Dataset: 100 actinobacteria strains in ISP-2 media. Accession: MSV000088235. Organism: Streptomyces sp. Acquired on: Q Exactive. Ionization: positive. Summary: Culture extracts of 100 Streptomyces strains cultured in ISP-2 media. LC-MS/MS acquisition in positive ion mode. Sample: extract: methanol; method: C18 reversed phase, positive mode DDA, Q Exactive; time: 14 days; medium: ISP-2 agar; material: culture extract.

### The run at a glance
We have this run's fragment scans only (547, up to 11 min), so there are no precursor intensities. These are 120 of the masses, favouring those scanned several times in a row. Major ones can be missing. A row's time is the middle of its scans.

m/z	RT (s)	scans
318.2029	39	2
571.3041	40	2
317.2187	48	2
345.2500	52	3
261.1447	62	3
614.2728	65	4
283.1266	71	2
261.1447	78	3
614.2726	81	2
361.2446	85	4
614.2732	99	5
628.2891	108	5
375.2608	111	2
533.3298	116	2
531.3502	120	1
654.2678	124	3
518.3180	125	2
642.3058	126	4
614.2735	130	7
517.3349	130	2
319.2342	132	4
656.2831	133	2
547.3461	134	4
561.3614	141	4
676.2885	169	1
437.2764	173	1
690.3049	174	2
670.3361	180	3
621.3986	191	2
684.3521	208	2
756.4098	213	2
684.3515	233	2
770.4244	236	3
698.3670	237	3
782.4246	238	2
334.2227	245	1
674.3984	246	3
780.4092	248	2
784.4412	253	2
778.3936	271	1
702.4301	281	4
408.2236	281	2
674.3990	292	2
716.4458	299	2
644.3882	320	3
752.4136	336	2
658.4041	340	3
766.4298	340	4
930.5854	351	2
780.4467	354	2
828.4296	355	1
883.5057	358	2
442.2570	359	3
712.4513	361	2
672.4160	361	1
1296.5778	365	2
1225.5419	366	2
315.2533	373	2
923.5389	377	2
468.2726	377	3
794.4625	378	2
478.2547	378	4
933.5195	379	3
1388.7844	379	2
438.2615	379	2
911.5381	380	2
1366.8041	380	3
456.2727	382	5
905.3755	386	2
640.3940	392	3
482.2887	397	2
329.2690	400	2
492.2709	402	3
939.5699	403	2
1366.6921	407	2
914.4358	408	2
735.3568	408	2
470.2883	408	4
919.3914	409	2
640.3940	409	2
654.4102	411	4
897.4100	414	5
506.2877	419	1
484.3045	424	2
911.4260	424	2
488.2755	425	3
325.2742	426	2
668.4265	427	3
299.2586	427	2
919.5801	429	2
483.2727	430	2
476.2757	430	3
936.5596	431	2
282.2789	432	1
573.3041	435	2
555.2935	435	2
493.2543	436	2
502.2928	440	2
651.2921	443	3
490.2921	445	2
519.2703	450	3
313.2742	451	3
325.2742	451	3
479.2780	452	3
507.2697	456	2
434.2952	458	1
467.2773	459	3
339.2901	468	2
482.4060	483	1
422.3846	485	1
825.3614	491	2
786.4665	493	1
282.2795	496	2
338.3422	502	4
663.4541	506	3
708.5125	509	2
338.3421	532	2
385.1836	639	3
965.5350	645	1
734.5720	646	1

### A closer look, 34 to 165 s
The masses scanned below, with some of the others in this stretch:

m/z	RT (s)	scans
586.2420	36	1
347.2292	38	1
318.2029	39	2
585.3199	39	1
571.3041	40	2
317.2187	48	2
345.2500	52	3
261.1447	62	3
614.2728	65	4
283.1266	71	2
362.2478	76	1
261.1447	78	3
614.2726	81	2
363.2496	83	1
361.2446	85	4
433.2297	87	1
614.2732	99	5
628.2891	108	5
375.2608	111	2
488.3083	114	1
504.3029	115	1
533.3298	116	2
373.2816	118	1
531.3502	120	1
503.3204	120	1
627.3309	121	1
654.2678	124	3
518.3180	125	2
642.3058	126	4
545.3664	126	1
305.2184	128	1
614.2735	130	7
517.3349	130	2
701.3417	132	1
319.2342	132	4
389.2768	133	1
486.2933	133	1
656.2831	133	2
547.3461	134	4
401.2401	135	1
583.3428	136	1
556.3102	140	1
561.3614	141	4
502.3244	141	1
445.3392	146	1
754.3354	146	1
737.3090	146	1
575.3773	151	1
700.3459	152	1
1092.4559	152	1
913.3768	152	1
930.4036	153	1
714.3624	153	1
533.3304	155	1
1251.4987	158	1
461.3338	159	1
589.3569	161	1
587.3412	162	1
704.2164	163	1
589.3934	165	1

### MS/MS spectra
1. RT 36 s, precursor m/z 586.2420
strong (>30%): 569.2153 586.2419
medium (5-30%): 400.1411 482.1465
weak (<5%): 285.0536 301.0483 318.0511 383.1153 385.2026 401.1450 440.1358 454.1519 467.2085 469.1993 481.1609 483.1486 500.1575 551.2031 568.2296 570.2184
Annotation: Mass differences fit NH3 to 569.2153. Ranked ion formulas (unconfirmed): C29H36N3O10+, score 0.23. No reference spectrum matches.

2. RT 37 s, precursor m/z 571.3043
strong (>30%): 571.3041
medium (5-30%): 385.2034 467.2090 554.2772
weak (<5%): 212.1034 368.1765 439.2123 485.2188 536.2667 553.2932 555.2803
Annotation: Mass differences fit NH3 to 554.2772. No formula scored well. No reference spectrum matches.

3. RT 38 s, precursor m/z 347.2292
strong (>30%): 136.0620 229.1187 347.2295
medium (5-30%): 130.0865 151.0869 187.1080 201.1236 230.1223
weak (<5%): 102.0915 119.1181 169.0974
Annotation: Tentative composition C15H31N4O5+. This scan alone may not settle the call.
Chance of each structure for C15H30N4O5 [M+H]+: CC(=O)N(O)CCCCCNC(=O)CCC(=O)N(O)CCCCN (in silico): 0.11; not listed: 0.89
Annotated peaks: 102.0915 C5H12NO+; 119.1181 C5H15N2O+; 130.0865 C6H12NO2+; 151.0869 C8H11N2O+; 169.0974 C8H13N2O2+; 187.1080 C8H15N2O3+; 201.1236 C9H17N2O3+; 229.1187 C10H17N2O4+; 347.2295 C15H31N4O5+ precursor

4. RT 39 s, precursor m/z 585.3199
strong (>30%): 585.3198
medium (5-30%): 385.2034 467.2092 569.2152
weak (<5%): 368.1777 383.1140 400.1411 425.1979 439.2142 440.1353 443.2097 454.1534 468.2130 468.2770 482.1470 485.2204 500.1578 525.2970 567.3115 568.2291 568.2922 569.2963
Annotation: Mass differences fit NH3 to 568.2922, H2O to 567.3115. No formula scored well. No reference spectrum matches.

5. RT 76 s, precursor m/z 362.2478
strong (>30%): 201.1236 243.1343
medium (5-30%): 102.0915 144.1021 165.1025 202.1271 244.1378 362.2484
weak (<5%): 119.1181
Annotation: By mass alone: 144.1021 C7H14NO2+, 102.0915 C5H12NO+. No formula scored well. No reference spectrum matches.

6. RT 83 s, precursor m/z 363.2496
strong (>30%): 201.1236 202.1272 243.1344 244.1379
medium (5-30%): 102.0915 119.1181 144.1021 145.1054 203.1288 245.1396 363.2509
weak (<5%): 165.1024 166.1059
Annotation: By mass alone: 144.1021 C7H14NO2+, 119.1181 C5H15N2O+, 102.0915 C5H12NO+. No formula scored well. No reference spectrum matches.

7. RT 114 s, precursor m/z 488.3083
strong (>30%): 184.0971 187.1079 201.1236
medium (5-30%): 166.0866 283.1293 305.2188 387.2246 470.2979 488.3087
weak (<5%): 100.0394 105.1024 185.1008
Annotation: Ion C22H42N5O7+, likely [M+H]+ of C22H41N5O7; structure open.
Chance of each structure for C22H41N5O7 [M+H]+: NCCCCN(O)C(=O)CCC(=O)NCCCCCN(O)C(=O)CCC(=O)NCCCCC=O (in silico): 0.15; not listed: 0.85
Annotated peaks: 100.0394 C4H6NO2+; 105.1024 C4H13N2O+; 166.0866 C9H12NO2+; 184.0971 C9H14NO3+; 187.1079 C8H15N2O3+; 201.1236 C9H17N2O3+; 283.1293 C13H19N2O5+; 305.2188 C13H29N4O4+; 387.2246 C17H31N4O6+; 470.2979 C22H40N5O6+ (loss of H2O); 488.3087 C22H42N5O7+ precursor

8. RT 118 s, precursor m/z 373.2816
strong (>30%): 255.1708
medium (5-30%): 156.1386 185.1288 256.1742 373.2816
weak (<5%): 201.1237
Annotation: Tentatively Lys-Ile-Leu, CCC(C)C(NC(=O)C(N)CCCCN)C(=O)NC(CC(C)C)C(=O)O or a related isomer (C18H36N4O4, [M+H]+). This scan alone may not settle the call.
Annotated peaks: 156.1386 C9H18NO+; 185.1288 C9H17N2O2+; 201.1237 C9H17N2O3+; 255.1708 C13H23N2O3+; 373.2816 C18H37N4O4+ precursor

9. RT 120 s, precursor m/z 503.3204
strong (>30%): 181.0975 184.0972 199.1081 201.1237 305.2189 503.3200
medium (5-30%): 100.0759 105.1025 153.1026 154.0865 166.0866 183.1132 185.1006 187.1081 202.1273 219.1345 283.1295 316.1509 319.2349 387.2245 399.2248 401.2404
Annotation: By mass alone: 154.0865 C8H12NO2+, 153.1026 C8H13N2O+, 105.1025 C4H13N2O+, 100.0759 C5H10NO+. Ranked ion formulas (unconfirmed): C22H43N6O7+, score 0.14. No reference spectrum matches. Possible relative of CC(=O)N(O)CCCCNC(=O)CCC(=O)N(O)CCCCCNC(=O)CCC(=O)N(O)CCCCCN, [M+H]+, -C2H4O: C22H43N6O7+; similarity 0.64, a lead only.

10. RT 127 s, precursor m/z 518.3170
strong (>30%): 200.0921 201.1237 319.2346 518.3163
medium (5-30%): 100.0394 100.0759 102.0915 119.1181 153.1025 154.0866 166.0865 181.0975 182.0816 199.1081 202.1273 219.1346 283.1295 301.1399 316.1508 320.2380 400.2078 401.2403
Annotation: By mass alone: 154.0866 C8H12NO2+, 153.1025 C8H13N2O+, 119.1181 C5H15N2O+, 102.0915 C5H12NO+, 100.0759 C5H10NO+, 100.0394 C4H6NO2+. No formula scored well. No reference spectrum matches.

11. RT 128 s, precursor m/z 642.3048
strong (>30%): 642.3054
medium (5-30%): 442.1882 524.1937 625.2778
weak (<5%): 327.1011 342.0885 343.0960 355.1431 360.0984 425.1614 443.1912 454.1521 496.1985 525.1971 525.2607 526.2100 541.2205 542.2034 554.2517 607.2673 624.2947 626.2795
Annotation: Tentative composition C34H40N7O6+.
Annotated peaks: 342.0885 C20H12N3O3+; 360.0984 C20H14N3O4+; 425.1614 C25H21N4O3+; 442.1882 C25H24N5O3+; 454.1521 C25H20N5O4+; 496.1985 C28H26N5O4+; 524.1937 C29H26N5O5+; 525.2607 C30H33N6O3+; 526.2100 C29H28N5O5+; 541.2205 C29H29N6O5+; 542.2034 C29H28N5O6+; 554.2517 C30H32N7O4+ (loss of C4H8O2); 607.2673 C34H35N6O5+ (loss of H2O + NH3); 624.2947 C34H38N7O5+ (loss of H2O); 625.2778 C34H37N6O6+ (loss of NH3); 642.3054 C34H40N7O6+ precursor

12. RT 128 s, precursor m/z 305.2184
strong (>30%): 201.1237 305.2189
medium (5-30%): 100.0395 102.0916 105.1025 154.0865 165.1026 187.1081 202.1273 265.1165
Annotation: Ion C13H29N4O4+, likely [M+H]+ of C13H28N4O4; structure open.
Chance of each structure for C13H28N4O4 [M+H]+: NCCCCN(O)C(=O)CCC(=O)NCCCCCNO (in silico): 0.13; NCCCCCN(O)C(=O)CCC(=O)NCCCCNO (in silico): 0.07; not listed: 0.80
Annotated peaks: 100.0395 C4H6NO2+; 102.0916 C5H12NO+; 105.1025 C4H13N2O+; 154.0865 C8H12NO2+; 165.1026 C9H13N2O+; 187.1081 C8H15N2O3+; 201.1237 C9H17N2O3+; 305.2189 C13H29N4O4+ precursor

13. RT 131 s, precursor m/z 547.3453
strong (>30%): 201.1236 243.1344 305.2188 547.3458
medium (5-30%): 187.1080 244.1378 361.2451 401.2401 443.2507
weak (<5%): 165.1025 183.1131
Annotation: [M+H]+ of C24H46N6O8; best candidate, uncertain: CC(=O)N(O)CCCCCNC(=O)CCC(=O)N(O)CCCCCNC(=O)CCC(=O)N(O)CCCCN.
Chance of each structure for C24H46N6O8 [M+H]+: CC(=O)N(O)CCCCCNC(=O)CCC(=O)N(O)CCCCCNC(=O)CCC(=O)N(O)CCCCN: 0.52; not listed: 0.48
Annotated peaks: 165.1025 C9H13N2O+; 183.1131 C9H15N2O2+; 187.1080 C8H15N2O3+; 201.1236 C9H17N2O3+; 243.1344 C11H19N2O4+; 305.2188 C13H29N4O4+; 361.2451 C16H33N4O5+; 401.2401 C18H33N4O6+; 443.2507 C20H35N4O7+; 547.3458 C24H47N6O8+ precursor

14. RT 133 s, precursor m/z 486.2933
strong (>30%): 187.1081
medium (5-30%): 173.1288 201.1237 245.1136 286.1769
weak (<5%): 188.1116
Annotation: Ion C22H40N5O7+, likely [M+H]+ of C22H39N5O7; structure open. This scan alone may not settle the call.
Chance of each structure for C22H39N5O7 [M+H]+: CC(C)CC(NC(=O)C(C)NC(=O)C(CO)NC(=O)C(NC(=O)C1CCCN1)C(C)C)C(=O)O (in silico): 0.11; CCC(C)C(NC(=O)C(C)NC(=O)C(CO)NC(=O)C(NC(=O)C1CCCN1)C(C)C)C(=O)O (in silico): 0.04; not listed: 0.85
Annotated peaks: 173.1288 C8H17N2O2+; 187.1081 C8H15N2O3+; 201.1237 C9H17N2O3+; 245.1136 C10H17N2O5+; 286.1769 C13H24N3O4+

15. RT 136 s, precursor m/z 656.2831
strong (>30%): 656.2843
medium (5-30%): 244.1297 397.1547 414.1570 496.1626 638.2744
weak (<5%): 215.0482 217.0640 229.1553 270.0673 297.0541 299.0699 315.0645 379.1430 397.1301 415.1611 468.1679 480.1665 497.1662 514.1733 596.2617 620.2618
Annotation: Mass differences fit H2O to 638.2744. Ranked ion formulas (unconfirmed): C33H42N3O11+, score 0.25. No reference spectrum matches.

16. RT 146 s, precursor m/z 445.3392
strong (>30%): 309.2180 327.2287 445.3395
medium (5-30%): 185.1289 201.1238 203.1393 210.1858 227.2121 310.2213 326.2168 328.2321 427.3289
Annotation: Mass differences fit H2O to 427.3289. Ranked ion formulas (unconfirmed): C22H45N4O5+, score 0.26. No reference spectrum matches.

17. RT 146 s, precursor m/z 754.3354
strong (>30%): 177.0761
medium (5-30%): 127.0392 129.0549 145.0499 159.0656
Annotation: Ion C29H56NO21+, likely [M+NH4]+ of C29H52O21; structure open. Likely class: Organooxygen compounds.
Chance of each structure for C29H52O21 [M+NH4]+: COC1C(CO)OC(OCC2OC(OC3C(CO)OC(C)C(O)C3O)C(O)C(O)C2OC2OC(CO)C(OC)C(O)C2OCCO)C(O)C1O: 0.43; CCOC1C(CO)OC(OC2C(COC3OC(CO)C(OC4OC(CO)C(OCC)C(O)C4O)C(O)C3O)OC(OC)C(O)C2O)C(O)C1O: 0.10; COC1OC(CO)C(OC2OC(CO)C(OC3OC(CO)C(OC4OC(CO)C(O)C(OC)C4O)C(OC)C3O)C(OC)C2O)C(OC)C1O (in silico): 0.05; not listed: 0.42
Annotated peaks: 127.0392 C6H7O3+; 129.0549 C6H9O3+; 145.0499 C6H9O4+; 159.0656 C7H11O4+; 177.0761 C7H13O5+

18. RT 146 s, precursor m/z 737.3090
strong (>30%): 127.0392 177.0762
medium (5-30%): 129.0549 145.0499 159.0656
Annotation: Elutes with scan 17, and together they fit one molecule, C29H52O21, as [M+NH4]+ there and [M+H]+ here. The ion is then C29H53O21+.
Annotated peaks: 127.0392 C6H7O3+; 129.0549 C6H9O3+; 145.0499 C6H9O4+; 159.0656 C7H11O4+; 177.0762 C7H13O5+

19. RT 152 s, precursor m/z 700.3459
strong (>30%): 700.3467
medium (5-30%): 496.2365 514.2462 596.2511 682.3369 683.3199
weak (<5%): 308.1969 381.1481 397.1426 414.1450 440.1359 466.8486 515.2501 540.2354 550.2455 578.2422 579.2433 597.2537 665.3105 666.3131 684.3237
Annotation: Mass differences fit NH3 to 683.3199, H2O to 682.3369, H2O + NH3 to 665.3105. No formula scored well. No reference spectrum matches.

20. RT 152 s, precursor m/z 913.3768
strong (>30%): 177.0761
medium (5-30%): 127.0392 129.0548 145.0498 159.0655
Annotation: By mass alone: 129.0548 C6H9O3+, 127.0392 C6H7O3+. No formula scored well. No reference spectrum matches.

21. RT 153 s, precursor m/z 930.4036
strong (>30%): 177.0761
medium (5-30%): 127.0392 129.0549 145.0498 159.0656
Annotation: By mass alone: 129.0549 C6H9O3+, 127.0392 C6H7O3+. No formula scored well. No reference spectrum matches.

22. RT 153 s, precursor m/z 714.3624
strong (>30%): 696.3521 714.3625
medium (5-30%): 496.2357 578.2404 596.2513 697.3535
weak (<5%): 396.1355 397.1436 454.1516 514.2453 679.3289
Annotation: Tentative composition C33H53N7NaO7S+.
Annotated peaks: 596.2513 C28H39N5NaO6S+; 696.3521 C33H51N7NaO6S+ (loss of H2O); 714.3625 C33H53N7NaO7S+ precursor

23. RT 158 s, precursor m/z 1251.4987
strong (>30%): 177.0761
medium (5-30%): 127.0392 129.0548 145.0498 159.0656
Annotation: By mass alone: 159.0656 C7H11O4+, 129.0548 C6H9O3+, 127.0392 C6H7O3+. No formula scored well. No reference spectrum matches.

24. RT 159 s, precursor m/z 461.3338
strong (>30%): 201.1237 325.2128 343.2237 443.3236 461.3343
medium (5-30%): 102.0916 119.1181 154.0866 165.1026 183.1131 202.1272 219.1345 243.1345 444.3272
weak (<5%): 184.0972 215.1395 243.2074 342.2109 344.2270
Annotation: Mass differences fit H2O to 443.3236. Ranked ion formulas (unconfirmed): C22H45N4O6+, score 0.63. If right, neutral C22H44N4O6, [M+H]+. Under C22H45N4O6+: assigned product ions: 443.3236 C22H43N4O5+, 343.2237 C17H31N2O5+, 243.2074 C13H27N2O2+, 243.1345 C11H19N2O4+, 219.1345 C9H19N2O4+, 215.1395 C10H19N2O3+, 201.1237 C9H17N2O3+, 184.0972 C9H14NO3+, 183.1131 C9H15N2O2+, 165.1026 C9H13N2O+, 154.0866 C8H12NO2+, 119.1181 C5H15N2O+, 102.0916 C5H12NO+. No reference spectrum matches.

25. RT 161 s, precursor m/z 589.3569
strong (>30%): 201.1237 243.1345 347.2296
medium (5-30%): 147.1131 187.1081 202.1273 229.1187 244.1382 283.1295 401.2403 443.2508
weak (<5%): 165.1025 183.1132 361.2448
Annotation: Tentatively CC(=O)N(O)CCCCCNC(=O)CCC(=O)N(O)CCCCCNC(=O)CCC(=O)N(O)CCCCCNC=O or a related isomer (C26H48N6O9, [M+H]+). Likely class: Fatty Acyls.
Chance of each structure for C26H48N6O9 [M+H]+: CC(=O)N(O)CCCCCNC(=O)CCC(=O)N(O)CCCCCNC(=O)CCC(=O)N(O)CCCCCNC=O: 0.15; CC(=O)NCCCCN(O)C(=O)CCC(=O)NCCCCCN(O)C(=O)CCC(=O)NCCCCCN(O)C(C)=O (in silico): 0.04; CC(=O)N(O)CCCCCNC(=O)CCC(=O)N(O)CCCCCNC(=O)CCC(=O)NCCCCC(N)C(=O)O (in silico): 0.03; not listed: 0.78
Annotated peaks: 147.1131 C6H15N2O2+; 165.1025 C9H13N2O+; 183.1132 C9H15N2O2+; 187.1081 C8H15N2O3+; 201.1237 C9H17N2O3+; 229.1187 C10H17N2O4+; 243.1345 C11H19N2O4+; 347.2296 C15H31N4O5+; 361.2448 C16H33N4O5+; 401.2403 C18H33N4O6+; 443.2508 C20H35N4O7+

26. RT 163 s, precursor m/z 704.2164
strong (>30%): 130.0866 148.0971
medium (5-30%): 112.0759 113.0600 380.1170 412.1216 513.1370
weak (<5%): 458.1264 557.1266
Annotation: By mass alone: 148.0971 C6H14NO3+, 130.0866 C6H12NO2+, 113.0600 C6H9O2+, 112.0759 C6H10NO+. No formula scored well. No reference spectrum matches.

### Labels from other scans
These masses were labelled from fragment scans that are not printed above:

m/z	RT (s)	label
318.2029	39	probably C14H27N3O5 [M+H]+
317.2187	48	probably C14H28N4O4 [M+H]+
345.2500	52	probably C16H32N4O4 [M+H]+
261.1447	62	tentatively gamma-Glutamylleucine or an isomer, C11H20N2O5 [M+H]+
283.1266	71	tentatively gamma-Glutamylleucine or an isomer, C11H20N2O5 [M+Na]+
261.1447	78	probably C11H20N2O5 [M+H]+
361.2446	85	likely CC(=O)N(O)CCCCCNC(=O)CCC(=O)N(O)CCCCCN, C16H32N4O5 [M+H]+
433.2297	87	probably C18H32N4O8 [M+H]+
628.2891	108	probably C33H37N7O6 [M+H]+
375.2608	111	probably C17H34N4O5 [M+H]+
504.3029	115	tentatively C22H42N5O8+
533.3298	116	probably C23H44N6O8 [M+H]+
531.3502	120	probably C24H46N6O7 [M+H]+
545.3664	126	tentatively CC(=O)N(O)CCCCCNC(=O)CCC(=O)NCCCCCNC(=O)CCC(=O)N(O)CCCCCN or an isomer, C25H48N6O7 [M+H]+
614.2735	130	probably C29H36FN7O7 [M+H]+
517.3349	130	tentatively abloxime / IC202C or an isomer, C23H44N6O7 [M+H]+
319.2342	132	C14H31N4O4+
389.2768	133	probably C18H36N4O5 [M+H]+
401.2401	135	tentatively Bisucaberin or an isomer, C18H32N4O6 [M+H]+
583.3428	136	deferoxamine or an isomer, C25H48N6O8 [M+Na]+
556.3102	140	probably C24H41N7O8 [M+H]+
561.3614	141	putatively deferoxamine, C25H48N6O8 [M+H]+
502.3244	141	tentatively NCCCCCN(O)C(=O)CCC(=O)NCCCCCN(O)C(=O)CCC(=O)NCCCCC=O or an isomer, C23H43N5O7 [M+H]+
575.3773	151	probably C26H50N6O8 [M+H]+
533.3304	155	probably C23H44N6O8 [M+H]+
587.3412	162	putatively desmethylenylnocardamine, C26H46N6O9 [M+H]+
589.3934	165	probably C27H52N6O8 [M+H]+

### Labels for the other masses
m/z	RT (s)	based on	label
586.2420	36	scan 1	not assigned
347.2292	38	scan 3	tentatively C15H31N4O5+
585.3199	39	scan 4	not assigned
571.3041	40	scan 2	not assigned
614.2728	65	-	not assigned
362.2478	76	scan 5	not assigned
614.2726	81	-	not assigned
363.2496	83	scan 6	not assigned
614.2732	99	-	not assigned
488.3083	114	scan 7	probably C22H41N5O7 [M+H]+
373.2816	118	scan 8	tentatively Lys-Ile-Leu or an isomer, C18H36N4O4 [M+H]+
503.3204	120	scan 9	not assigned
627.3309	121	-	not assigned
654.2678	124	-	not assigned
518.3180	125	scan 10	not assigned
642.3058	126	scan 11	tentatively C34H40N7O6+
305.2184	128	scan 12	probably C13H28N4O4 [M+H]+
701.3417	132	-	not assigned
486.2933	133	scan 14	probably C22H39N5O7 [M+H]+
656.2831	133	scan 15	not assigned
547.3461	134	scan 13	tentatively CC(=O)N(O)CCCCCNC(=O)CCC(=O)N(O)CCCCCNC(=O)CCC(=O)N(O)CCCCN, C24H46N6O8 [M+H]+
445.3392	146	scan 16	not assigned
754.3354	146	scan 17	probably C29H52O21 [M+NH4]+
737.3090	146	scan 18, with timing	probably [M+H]+ of the molecule that gives 754.3354 (C29H52O21)
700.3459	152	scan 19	not assigned
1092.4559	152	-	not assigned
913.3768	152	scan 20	not assigned
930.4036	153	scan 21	not assigned
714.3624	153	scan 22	tentatively C33H53N7NaO7S+
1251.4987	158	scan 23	not assigned
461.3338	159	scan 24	not assigned
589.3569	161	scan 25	tentatively CC(=O)N(O)CCCCCNC(=O)CCC(=O)N(O)CCCCCNC(=O)CCC(=O)N(O)CCCCCNC=O or an isomer, C26H48N6O9 [M+H]+
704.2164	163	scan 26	not assigned

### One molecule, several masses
- At 146 s, 2 masses probably come from one molecule, C29H52O21: 754.3354 [M+NH4]+ and 737.3090 [M+H]+.